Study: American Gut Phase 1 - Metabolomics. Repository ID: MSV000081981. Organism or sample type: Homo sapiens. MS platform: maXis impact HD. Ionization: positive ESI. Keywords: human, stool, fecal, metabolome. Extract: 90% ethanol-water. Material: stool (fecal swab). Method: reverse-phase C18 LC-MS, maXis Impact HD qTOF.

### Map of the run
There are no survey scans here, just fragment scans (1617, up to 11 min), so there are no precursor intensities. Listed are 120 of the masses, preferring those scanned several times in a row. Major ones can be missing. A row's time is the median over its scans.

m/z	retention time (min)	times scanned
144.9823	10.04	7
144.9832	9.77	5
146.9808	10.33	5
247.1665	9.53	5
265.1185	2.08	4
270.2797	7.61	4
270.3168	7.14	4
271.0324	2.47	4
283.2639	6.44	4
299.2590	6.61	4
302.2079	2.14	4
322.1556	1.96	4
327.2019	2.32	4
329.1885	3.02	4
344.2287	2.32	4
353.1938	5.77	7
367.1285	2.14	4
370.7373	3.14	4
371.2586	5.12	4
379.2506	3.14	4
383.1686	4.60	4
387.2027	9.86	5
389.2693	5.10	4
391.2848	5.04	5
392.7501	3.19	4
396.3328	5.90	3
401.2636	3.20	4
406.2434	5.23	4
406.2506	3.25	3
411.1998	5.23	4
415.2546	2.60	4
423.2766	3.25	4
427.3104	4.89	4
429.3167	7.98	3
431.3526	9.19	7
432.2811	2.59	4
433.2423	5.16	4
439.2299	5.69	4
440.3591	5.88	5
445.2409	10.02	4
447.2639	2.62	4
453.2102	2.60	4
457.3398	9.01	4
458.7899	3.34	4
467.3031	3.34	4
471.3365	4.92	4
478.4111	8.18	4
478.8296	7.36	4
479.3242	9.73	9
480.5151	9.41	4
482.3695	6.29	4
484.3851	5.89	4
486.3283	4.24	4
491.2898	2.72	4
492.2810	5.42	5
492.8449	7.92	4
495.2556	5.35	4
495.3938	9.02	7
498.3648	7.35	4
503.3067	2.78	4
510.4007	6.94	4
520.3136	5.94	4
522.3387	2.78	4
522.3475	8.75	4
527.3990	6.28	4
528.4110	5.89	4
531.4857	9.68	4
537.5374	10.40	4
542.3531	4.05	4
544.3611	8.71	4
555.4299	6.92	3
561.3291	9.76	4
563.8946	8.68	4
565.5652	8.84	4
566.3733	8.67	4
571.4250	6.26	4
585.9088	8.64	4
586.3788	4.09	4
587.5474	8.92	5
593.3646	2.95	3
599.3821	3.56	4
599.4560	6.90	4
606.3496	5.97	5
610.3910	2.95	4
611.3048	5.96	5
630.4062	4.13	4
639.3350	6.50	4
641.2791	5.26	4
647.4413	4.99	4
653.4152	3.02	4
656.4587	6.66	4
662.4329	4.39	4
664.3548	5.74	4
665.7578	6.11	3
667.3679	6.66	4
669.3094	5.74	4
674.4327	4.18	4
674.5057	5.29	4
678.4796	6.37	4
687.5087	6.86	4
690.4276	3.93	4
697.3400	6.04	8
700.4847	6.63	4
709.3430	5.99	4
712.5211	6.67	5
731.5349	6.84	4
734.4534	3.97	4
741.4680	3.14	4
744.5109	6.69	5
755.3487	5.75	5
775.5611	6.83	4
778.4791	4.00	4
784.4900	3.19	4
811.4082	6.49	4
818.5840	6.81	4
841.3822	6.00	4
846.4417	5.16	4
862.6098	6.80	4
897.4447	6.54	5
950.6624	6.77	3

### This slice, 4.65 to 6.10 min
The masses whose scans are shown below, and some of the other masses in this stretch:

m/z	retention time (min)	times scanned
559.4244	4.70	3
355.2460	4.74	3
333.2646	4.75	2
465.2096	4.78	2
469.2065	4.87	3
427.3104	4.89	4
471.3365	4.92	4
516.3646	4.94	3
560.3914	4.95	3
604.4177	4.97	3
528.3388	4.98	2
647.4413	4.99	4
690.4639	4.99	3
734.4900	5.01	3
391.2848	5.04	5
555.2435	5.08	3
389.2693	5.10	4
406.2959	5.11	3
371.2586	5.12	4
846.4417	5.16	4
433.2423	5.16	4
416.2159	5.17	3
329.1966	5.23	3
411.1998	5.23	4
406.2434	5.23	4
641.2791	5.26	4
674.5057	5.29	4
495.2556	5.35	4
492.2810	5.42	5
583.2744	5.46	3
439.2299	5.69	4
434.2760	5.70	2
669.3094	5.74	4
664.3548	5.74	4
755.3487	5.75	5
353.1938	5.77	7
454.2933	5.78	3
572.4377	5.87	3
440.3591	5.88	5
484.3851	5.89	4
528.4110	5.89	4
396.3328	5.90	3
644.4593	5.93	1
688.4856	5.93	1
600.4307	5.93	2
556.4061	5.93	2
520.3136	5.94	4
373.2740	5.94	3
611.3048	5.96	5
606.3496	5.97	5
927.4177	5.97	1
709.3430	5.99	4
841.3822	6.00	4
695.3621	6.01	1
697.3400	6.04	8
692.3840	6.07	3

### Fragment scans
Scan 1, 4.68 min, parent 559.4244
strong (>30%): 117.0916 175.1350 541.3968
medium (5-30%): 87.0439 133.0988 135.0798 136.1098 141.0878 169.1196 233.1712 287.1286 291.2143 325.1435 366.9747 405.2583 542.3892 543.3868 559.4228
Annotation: By mass alone: 117.0916 C6H13O2+, 87.0439 C4H7O2+.

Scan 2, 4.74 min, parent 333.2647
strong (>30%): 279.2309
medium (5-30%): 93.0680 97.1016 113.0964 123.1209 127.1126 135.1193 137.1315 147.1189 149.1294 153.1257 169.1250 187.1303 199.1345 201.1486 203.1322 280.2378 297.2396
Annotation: Ion C18H37O5+, likely [M+H]+ of C18H36O5; structure open. A better scan would help confirm this. Estimated probability 0.72.

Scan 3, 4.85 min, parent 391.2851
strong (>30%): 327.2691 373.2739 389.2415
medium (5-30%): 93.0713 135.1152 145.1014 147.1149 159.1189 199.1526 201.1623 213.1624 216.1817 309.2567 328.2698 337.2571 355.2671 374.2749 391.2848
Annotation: Ion formula C24H39O4+; adduct and structure open. A better scan would help confirm this.

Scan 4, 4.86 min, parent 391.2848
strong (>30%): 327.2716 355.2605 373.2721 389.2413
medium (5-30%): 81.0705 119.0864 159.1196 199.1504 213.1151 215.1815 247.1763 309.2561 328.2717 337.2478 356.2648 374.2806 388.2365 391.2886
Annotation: Ion formula C24H39O4+; adduct and structure open. A better scan would help confirm this. Estimated probability 0.98.

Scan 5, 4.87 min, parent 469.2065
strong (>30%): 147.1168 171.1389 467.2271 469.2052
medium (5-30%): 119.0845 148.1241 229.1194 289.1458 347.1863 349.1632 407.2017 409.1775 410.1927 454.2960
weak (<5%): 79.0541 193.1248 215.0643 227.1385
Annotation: Best ion formula, uncertain: C21H34NaO10+. A better scan would help confirm this.

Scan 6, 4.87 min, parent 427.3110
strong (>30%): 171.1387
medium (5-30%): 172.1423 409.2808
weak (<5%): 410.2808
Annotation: Tentative formulas, best first: C22H43N4O2S+ 0.09. By mass alone: 171.1387 C10H19O2+.

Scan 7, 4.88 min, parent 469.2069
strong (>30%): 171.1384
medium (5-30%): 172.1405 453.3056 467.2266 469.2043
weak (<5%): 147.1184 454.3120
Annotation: Best ion formula, uncertain: C21H34NaO10+. A better scan would help confirm this. Estimated probability 0.80.

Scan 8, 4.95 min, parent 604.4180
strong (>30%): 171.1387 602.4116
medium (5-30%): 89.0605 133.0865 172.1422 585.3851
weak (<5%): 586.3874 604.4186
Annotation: By mass alone: 89.0605 C4H9O2+.

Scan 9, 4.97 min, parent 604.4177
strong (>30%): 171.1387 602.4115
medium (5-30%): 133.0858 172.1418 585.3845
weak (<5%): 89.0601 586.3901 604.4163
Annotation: By mass alone: 171.1387 C10H19O2+.

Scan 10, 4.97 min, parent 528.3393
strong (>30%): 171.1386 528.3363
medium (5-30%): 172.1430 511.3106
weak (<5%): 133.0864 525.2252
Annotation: Best ion formula, uncertain: C24H50NO11+. A better scan would help confirm this. Estimated probability 0.78.

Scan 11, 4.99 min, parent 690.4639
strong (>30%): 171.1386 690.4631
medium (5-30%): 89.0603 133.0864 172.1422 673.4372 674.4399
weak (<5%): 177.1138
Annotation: Likely CCCCCCCC(=O)OCCOCCOCCOCCOCCOCCOCCOCCOCCOCCOCCOCCO (C32H64O14, [M+NH4]+). Estimated probability 0.78.
Candidates for C32H64O14 [M+NH4]+, with the chance of each: CCCCCCCC(=O)OCCOCCOCCOCCOCCOCCOCCOCCOCCOCCOCCOCCO (0.78); not listed (0.22)

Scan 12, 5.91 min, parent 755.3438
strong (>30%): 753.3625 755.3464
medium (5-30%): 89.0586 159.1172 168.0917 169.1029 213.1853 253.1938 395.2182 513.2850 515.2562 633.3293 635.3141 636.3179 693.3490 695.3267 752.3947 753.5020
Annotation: Best ion formula, uncertain: C35H56NaO16+. The call may need more than this one scan.

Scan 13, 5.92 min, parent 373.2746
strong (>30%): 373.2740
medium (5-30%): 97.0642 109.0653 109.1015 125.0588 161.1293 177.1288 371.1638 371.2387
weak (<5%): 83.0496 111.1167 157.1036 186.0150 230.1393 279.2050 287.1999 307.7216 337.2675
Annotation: Ion formula C24H37O3+; adduct and structure open. A better scan would help confirm this.

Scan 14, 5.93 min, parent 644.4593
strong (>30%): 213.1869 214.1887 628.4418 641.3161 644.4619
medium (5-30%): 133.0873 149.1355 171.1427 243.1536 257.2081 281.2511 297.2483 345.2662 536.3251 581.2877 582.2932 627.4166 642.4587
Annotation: No confident match or formula.

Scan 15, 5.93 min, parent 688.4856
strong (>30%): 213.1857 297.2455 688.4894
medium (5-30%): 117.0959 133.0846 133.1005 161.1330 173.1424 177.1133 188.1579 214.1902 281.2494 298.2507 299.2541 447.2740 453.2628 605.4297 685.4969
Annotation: By mass alone: 161.1330 C12H17+.

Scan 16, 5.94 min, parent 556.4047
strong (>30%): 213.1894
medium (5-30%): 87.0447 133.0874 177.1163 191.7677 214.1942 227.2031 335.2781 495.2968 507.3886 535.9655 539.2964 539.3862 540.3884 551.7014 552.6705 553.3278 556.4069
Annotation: Ion formula C27H58NO10+; adduct and structure open. A better scan would help confirm this. Much of the strong signal is not assigned to this ion.

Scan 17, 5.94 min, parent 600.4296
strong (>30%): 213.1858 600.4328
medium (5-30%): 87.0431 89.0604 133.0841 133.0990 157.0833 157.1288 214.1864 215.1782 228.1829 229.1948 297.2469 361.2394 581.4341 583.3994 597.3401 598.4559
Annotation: Ion C29H62NO11+, likely [M+NH4]+ of C29H58O11; structure open. A better scan would help confirm this. Estimated probability 0.87.
Candidates for C29H58O11 [M+NH4]+, with the chance of each: CCCCCCCCCCC(=O)OCCOCCOCCOCCOCCOCCOCCOCCOCCO (in silico) (0.15); not listed (0.85)

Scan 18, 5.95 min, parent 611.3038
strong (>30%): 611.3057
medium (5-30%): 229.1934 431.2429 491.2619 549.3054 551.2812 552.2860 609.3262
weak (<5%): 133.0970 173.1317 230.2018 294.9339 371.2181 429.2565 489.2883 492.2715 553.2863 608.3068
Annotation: Best ion formula, uncertain: C29H48NaO12+. A better scan would help confirm this. Estimated probability 0.81.

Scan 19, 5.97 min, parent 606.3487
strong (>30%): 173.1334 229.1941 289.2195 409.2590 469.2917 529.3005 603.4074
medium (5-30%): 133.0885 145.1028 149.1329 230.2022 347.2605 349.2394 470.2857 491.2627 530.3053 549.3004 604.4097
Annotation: Best ion formula, uncertain: C29H52NO12+. A better scan would help confirm this.

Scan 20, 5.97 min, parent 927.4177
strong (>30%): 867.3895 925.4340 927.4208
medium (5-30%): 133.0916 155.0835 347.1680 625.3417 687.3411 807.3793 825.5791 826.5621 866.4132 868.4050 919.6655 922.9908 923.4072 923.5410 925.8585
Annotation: Best ion formula, uncertain: C43H68NaO20+. A better scan would help confirm this.

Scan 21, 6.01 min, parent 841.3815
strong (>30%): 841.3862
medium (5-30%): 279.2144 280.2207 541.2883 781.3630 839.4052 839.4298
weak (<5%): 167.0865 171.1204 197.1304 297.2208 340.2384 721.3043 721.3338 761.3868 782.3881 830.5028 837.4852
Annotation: Best ion formula, uncertain: C39H62NaO18+. This ion alone may not settle the call.

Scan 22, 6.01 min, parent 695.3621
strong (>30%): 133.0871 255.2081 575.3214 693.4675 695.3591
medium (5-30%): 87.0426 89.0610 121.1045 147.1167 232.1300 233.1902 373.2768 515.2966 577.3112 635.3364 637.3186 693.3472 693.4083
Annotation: Ion formula C36H55O13+; adduct and structure open. A better scan would help confirm this.

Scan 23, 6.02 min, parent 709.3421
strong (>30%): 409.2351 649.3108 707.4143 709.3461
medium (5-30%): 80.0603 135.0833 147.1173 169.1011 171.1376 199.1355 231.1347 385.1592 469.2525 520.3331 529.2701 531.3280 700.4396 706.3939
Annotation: By mass alone: 169.1011 C13H13+, 147.1173 C11H15+.

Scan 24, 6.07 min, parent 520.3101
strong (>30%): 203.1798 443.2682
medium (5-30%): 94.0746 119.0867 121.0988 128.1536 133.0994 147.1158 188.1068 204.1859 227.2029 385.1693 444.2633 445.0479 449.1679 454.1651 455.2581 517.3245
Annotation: Ion formula C25H46NO10+; adduct and structure open. A better scan would help confirm this. Estimated probability 0.92.

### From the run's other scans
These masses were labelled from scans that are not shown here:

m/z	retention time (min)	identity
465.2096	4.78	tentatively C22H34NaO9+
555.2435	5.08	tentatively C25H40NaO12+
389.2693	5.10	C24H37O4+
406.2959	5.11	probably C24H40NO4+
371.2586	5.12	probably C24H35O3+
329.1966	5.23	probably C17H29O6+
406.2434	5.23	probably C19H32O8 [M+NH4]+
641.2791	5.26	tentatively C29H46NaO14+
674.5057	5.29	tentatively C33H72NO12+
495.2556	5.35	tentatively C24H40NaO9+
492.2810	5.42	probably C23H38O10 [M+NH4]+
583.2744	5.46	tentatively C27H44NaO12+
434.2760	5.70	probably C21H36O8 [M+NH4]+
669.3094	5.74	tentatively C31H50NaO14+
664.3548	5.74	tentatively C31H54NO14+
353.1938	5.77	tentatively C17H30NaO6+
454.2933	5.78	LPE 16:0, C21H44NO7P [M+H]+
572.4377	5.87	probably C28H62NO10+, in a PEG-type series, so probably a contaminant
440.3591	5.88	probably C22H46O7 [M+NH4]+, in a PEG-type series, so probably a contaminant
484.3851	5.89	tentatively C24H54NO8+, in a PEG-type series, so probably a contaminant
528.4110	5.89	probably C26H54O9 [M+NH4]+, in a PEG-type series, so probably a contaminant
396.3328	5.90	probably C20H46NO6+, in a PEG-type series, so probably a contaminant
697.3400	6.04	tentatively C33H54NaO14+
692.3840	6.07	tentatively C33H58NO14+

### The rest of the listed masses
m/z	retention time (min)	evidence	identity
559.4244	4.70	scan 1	no label
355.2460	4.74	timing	probably [M+Na]+ of the molecule that gives 333.2646 (C18H36O5)
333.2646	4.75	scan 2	probably C18H36O5 [M+H]+
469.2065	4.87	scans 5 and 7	tentatively C21H34NaO10+
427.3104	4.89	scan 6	no label
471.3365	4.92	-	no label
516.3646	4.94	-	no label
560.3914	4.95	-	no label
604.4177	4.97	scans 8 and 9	no label
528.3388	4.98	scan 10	tentatively C24H50NO11+
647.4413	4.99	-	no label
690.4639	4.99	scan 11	likely CCCCCCCC(=O)OCCOCCOCCOCCOCCOCCOCCOCCOCCOCCOCCOCCO, C32H64O14 [M+NH4]+, usually a lab contaminant
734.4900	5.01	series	likely a PEG-type polymer or detergent, one of a series 44.026 Da apart in neutral mass
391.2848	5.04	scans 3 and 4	probably C24H39O4+
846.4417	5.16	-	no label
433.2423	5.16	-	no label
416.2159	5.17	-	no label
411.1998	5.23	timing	probably [M+Na]+ of the molecule that gives 406.2434 (C19H32O8)
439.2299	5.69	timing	probably [M+Na]+ of the molecule that gives 434.2760 (C21H36O8)
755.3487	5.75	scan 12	tentatively C35H56NaO16+
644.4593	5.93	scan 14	no label
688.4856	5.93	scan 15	no label
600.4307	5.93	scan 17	probably C29H58O11 [M+NH4]+
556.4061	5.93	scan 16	probably C27H58NO10+ (the spectrum may be mixed)
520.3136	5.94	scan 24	probably C25H46NO10+
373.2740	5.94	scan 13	probably C24H37O3+
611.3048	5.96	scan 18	tentatively C29H48NaO12+
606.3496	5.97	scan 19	tentatively C29H52NO12+
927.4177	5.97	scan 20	tentatively C43H68NaO20+
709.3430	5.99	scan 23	no label
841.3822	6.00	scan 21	tentatively C39H62NaO18+
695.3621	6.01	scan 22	probably C36H55O13+

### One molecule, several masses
- At 4.75 min, 2 masses probably come from one molecule, C18H36O5: 333.2646 [M+H]+ and 355.2460 [M+Na]+.
- At 5.23 min, 2 masses probably come from one molecule, C19H32O8: 406.2434 [M+NH4]+ and 411.1998 [M+Na]+.
- At 5.70 min, 2 masses probably come from one molecule, C21H36O8: 434.2760 [M+NH4]+ and 439.2299 [M+Na]+.